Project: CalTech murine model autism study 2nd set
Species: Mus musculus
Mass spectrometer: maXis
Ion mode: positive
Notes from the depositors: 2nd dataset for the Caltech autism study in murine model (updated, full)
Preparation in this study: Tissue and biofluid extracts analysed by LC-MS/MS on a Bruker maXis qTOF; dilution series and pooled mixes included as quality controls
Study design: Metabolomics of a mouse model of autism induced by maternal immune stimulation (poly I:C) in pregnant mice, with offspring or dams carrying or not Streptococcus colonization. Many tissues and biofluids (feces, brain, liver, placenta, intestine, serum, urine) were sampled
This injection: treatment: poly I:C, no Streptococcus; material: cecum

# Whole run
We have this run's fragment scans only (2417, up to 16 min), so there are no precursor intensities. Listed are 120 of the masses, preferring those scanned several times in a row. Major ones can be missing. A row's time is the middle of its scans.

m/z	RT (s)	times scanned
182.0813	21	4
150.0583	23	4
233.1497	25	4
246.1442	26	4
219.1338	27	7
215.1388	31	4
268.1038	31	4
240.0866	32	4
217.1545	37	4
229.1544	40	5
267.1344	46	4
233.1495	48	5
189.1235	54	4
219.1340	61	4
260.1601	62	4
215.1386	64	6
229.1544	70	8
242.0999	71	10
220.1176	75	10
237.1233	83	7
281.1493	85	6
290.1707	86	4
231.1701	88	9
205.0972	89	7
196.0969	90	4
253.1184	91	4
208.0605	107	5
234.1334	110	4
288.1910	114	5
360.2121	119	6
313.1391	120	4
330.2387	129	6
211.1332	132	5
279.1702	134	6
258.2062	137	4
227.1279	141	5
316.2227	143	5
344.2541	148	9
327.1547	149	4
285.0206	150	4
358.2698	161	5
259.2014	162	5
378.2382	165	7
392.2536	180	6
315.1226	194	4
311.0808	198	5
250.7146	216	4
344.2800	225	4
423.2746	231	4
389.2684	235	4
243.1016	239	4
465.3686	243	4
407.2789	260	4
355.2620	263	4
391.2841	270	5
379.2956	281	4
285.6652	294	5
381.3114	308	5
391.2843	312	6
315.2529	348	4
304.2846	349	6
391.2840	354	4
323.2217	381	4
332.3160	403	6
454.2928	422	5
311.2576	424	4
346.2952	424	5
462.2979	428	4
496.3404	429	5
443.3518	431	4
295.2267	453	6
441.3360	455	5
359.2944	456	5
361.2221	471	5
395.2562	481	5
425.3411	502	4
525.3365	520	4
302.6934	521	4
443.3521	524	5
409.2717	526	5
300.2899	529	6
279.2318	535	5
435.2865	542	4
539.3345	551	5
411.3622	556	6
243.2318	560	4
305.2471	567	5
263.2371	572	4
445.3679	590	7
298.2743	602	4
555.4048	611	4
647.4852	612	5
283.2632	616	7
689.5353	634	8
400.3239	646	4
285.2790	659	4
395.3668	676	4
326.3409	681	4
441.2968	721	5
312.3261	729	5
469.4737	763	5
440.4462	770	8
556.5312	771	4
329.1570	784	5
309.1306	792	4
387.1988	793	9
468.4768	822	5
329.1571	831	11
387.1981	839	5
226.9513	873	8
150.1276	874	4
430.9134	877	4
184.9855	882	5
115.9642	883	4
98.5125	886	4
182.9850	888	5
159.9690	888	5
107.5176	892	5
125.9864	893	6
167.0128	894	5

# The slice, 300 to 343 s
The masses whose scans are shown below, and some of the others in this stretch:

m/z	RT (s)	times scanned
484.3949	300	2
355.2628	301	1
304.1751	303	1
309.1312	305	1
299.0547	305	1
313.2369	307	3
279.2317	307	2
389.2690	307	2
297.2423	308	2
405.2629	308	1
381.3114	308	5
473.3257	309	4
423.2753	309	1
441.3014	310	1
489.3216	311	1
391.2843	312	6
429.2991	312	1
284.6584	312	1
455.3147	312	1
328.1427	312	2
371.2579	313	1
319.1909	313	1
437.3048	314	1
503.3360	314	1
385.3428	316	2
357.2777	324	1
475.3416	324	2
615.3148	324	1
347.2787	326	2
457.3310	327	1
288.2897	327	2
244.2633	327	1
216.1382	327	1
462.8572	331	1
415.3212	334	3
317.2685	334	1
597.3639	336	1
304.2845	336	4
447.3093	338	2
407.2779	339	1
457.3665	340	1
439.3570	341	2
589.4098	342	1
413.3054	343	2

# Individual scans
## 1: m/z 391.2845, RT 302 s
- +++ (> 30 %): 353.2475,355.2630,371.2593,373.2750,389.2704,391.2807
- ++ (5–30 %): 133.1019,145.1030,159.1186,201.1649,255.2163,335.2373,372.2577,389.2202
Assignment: Precursor loses H2O to 373.2750, 2 H2O to 355.2630. Candidate ion formulas, none certain: C24H39O4+, score 0.95. Under C24H39O4+: fragment formulas: 373.2750 C24H37O3+, 355.2630 C24H35O2+, 133.1019 C10H13+. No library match.

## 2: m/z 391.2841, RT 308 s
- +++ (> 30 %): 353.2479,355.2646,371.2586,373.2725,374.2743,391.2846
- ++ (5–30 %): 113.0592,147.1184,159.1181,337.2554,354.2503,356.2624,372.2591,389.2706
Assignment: Tentative composition C24H39O4+. A better scan would help confirm this.

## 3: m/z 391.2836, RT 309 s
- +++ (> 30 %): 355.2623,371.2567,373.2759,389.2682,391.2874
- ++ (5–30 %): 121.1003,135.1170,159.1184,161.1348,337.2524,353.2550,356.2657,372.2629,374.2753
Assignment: Precursor loses 2 H2O to 355.2623, 3 H2O to 337.2524. Low-mass fragments fit 135.1170 C10H15+. No confident formula. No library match.

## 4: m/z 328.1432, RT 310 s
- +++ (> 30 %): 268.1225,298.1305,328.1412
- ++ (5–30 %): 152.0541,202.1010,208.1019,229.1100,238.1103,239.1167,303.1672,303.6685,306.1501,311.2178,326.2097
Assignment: Precursor loses C2H4O2 to 268.1225. No confident formula. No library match.

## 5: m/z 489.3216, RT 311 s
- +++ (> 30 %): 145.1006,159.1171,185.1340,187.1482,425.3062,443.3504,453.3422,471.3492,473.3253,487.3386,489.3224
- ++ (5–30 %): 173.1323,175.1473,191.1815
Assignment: Ion formula C29H45O6+; adduct and structure open.

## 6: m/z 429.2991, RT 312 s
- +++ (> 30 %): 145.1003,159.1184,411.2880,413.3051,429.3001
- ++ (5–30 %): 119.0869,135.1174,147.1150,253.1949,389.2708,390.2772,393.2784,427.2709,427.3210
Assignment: Ion formula C27H41O4+; adduct and structure open.

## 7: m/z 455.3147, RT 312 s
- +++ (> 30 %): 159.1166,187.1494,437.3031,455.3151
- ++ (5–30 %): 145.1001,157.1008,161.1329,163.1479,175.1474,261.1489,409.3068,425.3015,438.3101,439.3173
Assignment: Ion formula C29H43O4+; adduct and structure open.

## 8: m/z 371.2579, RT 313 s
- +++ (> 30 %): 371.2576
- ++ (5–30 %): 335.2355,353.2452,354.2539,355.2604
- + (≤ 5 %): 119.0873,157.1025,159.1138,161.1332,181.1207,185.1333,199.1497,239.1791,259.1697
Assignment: Ion formula C24H35O3+; adduct and structure open. Possibly formed in the source.

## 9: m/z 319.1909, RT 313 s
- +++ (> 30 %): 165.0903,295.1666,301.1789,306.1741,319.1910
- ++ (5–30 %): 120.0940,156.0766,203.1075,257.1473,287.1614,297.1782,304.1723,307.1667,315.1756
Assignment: Ion formula C19H27O4+; adduct and structure open. A better scan would help confirm this. Much of the strong signal is not assigned to this ion.

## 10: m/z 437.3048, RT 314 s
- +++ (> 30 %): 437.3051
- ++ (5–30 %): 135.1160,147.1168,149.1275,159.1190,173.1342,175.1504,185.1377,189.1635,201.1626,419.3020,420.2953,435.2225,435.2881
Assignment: Tentative composition C29H41O3+.

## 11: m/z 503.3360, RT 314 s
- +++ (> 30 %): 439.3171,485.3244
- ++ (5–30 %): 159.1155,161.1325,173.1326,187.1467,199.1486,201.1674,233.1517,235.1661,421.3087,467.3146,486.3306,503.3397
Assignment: Ion formula C30H47O6+; adduct and structure open. This ion alone may not settle the call. Confidence 0.91.
Peak formulas, by exact mass:
  161.1325 = C12H17+
  173.1326 = C13H17+
  199.1486 = C15H19+
  421.3087 = C29H41O2+
  467.3146 = C30H43O4+ (loss of 2 H2O)
  485.3244 = C30H45O5+ (loss of H2O)
  503.3397 = C30H47O6+ (precursor)

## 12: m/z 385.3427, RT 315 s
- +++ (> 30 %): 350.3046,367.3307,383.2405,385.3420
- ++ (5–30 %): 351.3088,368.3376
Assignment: Tentative composition C22H45N2O3+. Confidence 0.72.
Peak formulas, by exact mass:
  350.3046 = C22H40NO2+ (loss of H2O + NH3)
  367.3307 = C22H43N2O2+ (loss of H2O)
  385.3420 = C22H45N2O3+ (precursor)

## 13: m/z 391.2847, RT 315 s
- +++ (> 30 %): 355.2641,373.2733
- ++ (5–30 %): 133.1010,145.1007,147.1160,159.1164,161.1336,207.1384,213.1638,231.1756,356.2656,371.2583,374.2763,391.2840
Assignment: Ion formula C24H39O4+; adduct and structure open. Confidence 1.00. Likely class: Steroids and steroid derivatives.
Peak formulas, by exact mass:
  133.1010 = C10H13+
  145.1007 = C11H13+
  147.1160 = C11H15+
  159.1164 = C12H15+
  207.1384 = C13H19O2+
  213.1638 = C16H21+
  355.2641 = C24H35O2+ (loss of 2 H2O)
  373.2733 = C24H37O3+ (loss of H2O)
  391.2840 = C24H39O4+ (precursor)

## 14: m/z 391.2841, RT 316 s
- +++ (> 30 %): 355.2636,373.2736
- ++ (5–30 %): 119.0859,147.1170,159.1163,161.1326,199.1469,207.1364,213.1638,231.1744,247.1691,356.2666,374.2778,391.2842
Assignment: Ion formula C24H39O4+; adduct and structure open. Confidence 1.00. Likely class: Steroids and steroid derivatives.
Peak formulas, by exact mass:
  119.0859 = C9H11+
  147.1170 = C11H15+
  159.1163 = C12H15+
  161.1326 = C12H17+
  213.1638 = C16H21+
  231.1744 = C16H23O+
  247.1691 = C16H23O2+
  355.2636 = C24H35O2+ (loss of 2 H2O)
  373.2736 = C24H37O3+ (loss of H2O)
  391.2842 = C24H39O4+ (precursor)

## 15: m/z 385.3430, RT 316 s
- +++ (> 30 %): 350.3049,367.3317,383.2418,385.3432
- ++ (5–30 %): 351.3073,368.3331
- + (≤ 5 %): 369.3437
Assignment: Tentative composition C22H45N2O3+. Confidence 0.72.
Peak formulas, by exact mass:
  350.3049 = C22H40NO2+ (loss of H2O + NH3)
  367.3317 = C22H43N2O2+ (loss of H2O)
  385.3432 = C22H45N2O3+ (precursor)

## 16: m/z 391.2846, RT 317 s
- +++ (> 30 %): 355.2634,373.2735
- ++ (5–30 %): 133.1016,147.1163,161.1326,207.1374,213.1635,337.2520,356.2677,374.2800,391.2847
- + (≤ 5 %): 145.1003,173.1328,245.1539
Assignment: Ion formula C24H39O4+; adduct and structure open. Confidence 1.00. Likely class: Steroids and steroid derivatives.
Peak formulas, by exact mass:
  133.1016 = C10H13+
  145.1003 = C11H13+
  147.1163 = C11H15+
  161.1326 = C12H17+
  173.1328 = C13H17+
  207.1374 = C13H19O2+
  213.1635 = C16H21+
  245.1539 = C16H21O2+
  337.2520 = C24H33O+ (loss of 3 H2O)
  355.2634 = C24H35O2+ (loss of 2 H2O)
  373.2735 = C24H37O3+ (loss of H2O)
  391.2847 = C24H39O4+ (precursor)

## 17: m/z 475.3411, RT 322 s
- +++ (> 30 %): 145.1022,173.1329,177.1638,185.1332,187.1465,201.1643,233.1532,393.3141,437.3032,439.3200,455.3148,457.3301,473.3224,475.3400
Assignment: Tentative composition C29H47O5+.

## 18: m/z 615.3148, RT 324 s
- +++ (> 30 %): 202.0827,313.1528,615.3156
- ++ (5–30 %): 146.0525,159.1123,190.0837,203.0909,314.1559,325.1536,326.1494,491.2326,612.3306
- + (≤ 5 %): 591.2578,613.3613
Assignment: C33H44N4NaO6+; most likely C33H44N4O6 as [M+Na]+. No structure assigned. Confidence 0.77. Likely class: Tetrapyrroles and derivatives.
Structure candidates for C33H44N4O6 [M+Na]+, most likely first:
  Urobilinogen, CCC1=C(C)C(Cc2[nH]c(Cc3[nH]c(CC4NC(=O)C(C)=C4CC)c(C)c3CCC(=O)O)c(CCC(=O)O)c2C)NC1=O 0.47
  CCC1=C(C)C(Cc2[nH]c(Cc3[nH]c(C=C4NC(=O)C(C)C4CC)c(C)c3CCC(=O)O)c(CCC(=O)O)c2C)NC1=O 0.04
  something else 0.49
Peak formulas, by exact mass:
  159.1123 = C7H15N2O2+
  190.0837 = C9H13NNaO2+
  202.0827 = C7H12N3O4+
  313.1528 = C16H22N2NaO3+
  325.1536 = C19H21N2O3+
  326.1494 = C18H20N3O3+
  491.2326 = C32H31N2O3+
  615.3156 = C33H44N4NaO6+ (precursor)

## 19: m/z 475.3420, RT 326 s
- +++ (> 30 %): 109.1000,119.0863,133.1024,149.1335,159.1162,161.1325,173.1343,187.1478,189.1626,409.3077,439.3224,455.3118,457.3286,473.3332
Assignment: Ion formula C29H47O5+; adduct and structure open. A better scan would help confirm this.

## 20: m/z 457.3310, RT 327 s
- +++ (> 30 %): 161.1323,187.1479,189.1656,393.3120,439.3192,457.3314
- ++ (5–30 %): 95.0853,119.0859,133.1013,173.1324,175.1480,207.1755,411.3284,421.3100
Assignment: C29H45O4+; most likely C29H44O4 as [M+H]+. No structure assigned. Confidence 0.79.
Structure candidates for C29H44O4 [M+H]+, most likely first:
  30-Norhederagenin, C=C1CCC2(C(=O)O)CCC3(C)C(=CCC4C5(C)CCC(O)C(C)(CO)C5CCC43C)C2C1 0.17
  something else 0.83
Peak formulas, by exact mass:
  95.0853 = C7H11+
  119.0859 = C9H11+
  133.1013 = C10H13+
  161.1323 = C12H17+
  173.1324 = C13H17+
  175.1480 = C13H19+
  187.1479 = C14H19+
  421.3100 = C29H41O2+ (loss of 2 H2O)
  439.3192 = C29H43O3+ (loss of H2O)
  457.3314 = C29H45O4+ (precursor)

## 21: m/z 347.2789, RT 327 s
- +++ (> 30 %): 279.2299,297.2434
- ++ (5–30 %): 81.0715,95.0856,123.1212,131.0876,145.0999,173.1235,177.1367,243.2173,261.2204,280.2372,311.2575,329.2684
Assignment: C19H39O5+; most likely C19H38O5 as [M+H]+. No structure assigned.

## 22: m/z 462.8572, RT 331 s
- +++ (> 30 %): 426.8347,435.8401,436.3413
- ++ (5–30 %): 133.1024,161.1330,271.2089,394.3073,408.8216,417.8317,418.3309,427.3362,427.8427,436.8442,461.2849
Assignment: Low-mass fragments fit 161.1330 C12H17+. No confident formula. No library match.

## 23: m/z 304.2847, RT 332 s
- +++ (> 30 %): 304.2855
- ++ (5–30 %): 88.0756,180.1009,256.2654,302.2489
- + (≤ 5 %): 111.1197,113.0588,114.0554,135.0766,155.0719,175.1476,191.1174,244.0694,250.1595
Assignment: Tentative composition C17H38NO3+.

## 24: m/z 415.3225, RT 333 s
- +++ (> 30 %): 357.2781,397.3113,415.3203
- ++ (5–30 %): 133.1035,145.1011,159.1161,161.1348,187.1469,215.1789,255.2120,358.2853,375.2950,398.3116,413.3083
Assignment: Ion formula C27H43O3+; adduct and structure open. Confidence 1.00. Likely class: Steroids and steroid derivatives.
Peak formulas, by exact mass:
  145.1011 = C11H13+
  159.1161 = C12H15+
  215.1789 = C16H23+
  357.2781 = C24H37O2+ (loss of C3H6O)
  358.2853 = C24H38O2+•
  397.3113 = C27H41O2+ (loss of H2O)
  415.3203 = C27H43O3+ (precursor)

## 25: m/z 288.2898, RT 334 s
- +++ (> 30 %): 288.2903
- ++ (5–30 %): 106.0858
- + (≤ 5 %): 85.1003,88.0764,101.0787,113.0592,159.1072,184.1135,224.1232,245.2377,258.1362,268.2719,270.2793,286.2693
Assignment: Ion formula C17H38NO2+; adduct and structure open. Confidence 0.99.
Peak formulas, by exact mass:
  85.1003 = C6H13+
  88.0764 = C4H10NO+
  106.0858 = C4H12NO2+
  270.2793 = C17H36NO+ (loss of H2O)
  288.2903 = C17H38NO2+ (precursor)

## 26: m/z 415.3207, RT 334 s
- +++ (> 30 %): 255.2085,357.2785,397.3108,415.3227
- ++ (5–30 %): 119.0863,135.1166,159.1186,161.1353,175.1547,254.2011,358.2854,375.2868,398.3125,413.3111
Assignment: Ion formula C27H43O3+; adduct and structure open. A better scan would help confirm this. Confidence 0.98.
Peak formulas, by exact mass:
  119.0863 = C9H11+
  135.1166 = C10H15+
  357.2785 = C24H37O2+ (loss of C3H6O)
  358.2854 = C24H38O2+•
  397.3108 = C27H41O2+ (loss of H2O)
  415.3227 = C27H43O3+ (precursor)

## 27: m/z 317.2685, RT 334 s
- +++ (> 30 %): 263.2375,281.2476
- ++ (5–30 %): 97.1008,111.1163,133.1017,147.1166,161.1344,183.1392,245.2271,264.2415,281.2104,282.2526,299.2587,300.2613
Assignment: C18H37O4+; most likely C18H36O4 as [M+H]+. No structure assigned. Confidence 0.94. Likely class: Fatty Acyls.
Structure candidates for C18H36O4 [M+H]+, most likely first:
  9,10-Dihydroxystearic acid, CCCCCCCCC(O)C(O)CCCCCCCC(=O)O 0.11
  10,13-dihydroxyoctadecanoic acid, CCCCCC(O)CCC(O)CCCCCCCCC(=O)O 0.08
  8,11-dihydroxyoctadecanoic acid, CCCCCCCC(O)CCC(O)CCCCCCC(=O)O 0.06
  10,12-dihydroxyoctadecanoic acid, CCCCCCC(O)CC(O)CCCCCCCCC(=O)O 0.06
  9,12-dihydroxy stearic acid, CCCCCCC(O)CCC(O)CCCCCCCC(=O)O 0.05
  something else 0.64
Peak formulas, by exact mass:
  97.1008 = C7H13+
  111.1163 = C8H15+
  133.1017 = C10H13+
  147.1166 = C11H15+
  245.2271 = C18H29+
  263.2375 = C18H31O+ (loss of 3 H2O)
  281.2476 = C18H33O2+ (loss of 2 H2O)
  299.2587 = C18H35O3+ (loss of H2O)

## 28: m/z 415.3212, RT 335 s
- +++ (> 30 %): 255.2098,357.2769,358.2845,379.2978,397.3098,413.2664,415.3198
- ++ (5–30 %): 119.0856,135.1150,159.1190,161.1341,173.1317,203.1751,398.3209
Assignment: Tentative composition C27H43O3+.

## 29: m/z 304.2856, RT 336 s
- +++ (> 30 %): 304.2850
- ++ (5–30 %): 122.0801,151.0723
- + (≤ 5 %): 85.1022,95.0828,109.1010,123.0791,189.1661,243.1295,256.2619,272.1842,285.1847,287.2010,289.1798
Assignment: Tentative composition C17H38NO3+. A better scan would help confirm this.

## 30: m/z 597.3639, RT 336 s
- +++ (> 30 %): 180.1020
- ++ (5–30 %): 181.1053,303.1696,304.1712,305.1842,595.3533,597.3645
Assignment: [M+H]+ of C33H48N4O6; a weak lead is Stercobilinogen, CCC1C(=O)NC(Cc2[nH]c(Cc3[nH]c(CC4NC(=O)C(C)C4CC)c(C)c3CCC(=O)O)c(CCC(=O)O)c2C)C1C or something close to it. Confidence 0.52. Likely class: Tetrapyrroles and derivatives.
Structure candidates for C33H48N4O6 [M+H]+, most likely first:
  Stercobilinogen, CCC1C(=O)NC(Cc2[nH]c(Cc3[nH]c(CC4NC(=O)C(C)C4CC)c(C)c3CCC(=O)O)c(CCC(=O)O)c2C)C1C 0.33
  something else 0.67
Peak formulas, by exact mass:
  180.1020 = C10H14NO2+
  303.1696 = C17H23N2O3+
  597.3645 = C33H49N4O6+ (precursor)

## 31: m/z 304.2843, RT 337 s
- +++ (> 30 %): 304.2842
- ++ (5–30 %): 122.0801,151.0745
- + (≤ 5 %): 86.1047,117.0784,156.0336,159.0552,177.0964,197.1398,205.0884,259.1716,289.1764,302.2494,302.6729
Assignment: Tentative composition C17H38NO3+. A better scan would help confirm this.

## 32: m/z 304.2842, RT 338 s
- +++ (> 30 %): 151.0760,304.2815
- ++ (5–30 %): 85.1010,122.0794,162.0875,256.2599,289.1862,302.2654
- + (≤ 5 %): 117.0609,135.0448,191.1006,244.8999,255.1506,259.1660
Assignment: Low-mass fragments fit 85.1010 C6H13+. No confident formula. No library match.

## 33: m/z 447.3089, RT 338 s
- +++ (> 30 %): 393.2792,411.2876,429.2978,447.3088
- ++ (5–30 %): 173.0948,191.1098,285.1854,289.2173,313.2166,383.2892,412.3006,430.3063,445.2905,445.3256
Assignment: Tentative composition C27H43O5+. A better scan would help confirm this.

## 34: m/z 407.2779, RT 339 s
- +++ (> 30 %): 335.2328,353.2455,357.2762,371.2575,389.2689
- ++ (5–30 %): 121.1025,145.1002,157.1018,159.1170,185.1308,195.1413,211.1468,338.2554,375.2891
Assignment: Tentative composition C24H39O5+.

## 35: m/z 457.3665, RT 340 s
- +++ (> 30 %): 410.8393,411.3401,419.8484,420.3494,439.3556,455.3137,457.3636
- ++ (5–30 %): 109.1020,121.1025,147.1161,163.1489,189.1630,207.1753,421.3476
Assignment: C30H49O3+; most likely C30H48O3 as [M+H]+. No structure assigned.

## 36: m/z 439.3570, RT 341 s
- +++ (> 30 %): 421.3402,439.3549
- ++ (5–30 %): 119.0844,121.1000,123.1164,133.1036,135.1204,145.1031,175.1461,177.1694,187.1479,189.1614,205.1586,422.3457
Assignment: Elutes with scan 35, and the two masses fit one molecule, C30H48O3, as [M+H]+ there and [M+H-H2O]+ here. So this ion is probably C30H47O2+.

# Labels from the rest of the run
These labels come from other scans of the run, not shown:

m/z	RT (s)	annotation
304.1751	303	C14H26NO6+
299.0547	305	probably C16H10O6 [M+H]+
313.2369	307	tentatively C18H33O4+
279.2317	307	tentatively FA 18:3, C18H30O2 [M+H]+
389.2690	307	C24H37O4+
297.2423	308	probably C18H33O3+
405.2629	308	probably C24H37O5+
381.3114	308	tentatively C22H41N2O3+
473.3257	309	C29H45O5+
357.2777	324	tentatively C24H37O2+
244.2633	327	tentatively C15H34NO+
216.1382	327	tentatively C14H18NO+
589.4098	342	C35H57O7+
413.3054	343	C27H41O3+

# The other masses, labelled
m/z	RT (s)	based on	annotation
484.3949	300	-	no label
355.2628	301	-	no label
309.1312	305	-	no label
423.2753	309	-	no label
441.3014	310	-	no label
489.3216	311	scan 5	probably C29H45O6+
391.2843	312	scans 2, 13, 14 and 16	tentatively C24H39O4+
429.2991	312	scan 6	probably C27H41O4+
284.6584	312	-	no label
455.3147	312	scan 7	probably C29H43O4+
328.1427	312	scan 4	no label
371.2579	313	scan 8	probably C24H35O3+
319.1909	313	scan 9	probably C19H27O4+ (the spectrum may be mixed)
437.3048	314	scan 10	tentatively C29H41O3+
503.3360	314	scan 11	probably C30H47O6+
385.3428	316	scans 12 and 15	tentatively C22H45N2O3+
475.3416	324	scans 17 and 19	tentatively C29H47O5+
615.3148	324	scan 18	probably C33H44N4O6 [M+Na]+
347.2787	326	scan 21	probably C19H38O5 [M+H]+
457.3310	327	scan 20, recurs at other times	probably C29H44O4 [M+H]+ (perhaps background, or a peak's tail)
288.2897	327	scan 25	C17H38NO2+
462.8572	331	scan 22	no label
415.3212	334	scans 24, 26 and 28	C27H43O3+
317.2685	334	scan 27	probably C18H36O4 [M+H]+
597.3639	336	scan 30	tentatively Stercobilinogen or an isomer, C33H48N4O6 [M+H]+
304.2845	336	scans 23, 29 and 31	tentatively C17H38NO3+
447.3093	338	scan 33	tentatively C27H43O5+
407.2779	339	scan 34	tentatively C24H39O5+
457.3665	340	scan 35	probably C30H48O3 [M+H]+
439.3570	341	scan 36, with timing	probably [M+H-H2O]+ of the molecule that gives 457.3665 (C30H48O3)

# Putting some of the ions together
- At 340 s, 2 masses probably come from one molecule, C30H48O3: 457.3665 [M+H]+ and 439.3570 [M+H-H2O]+.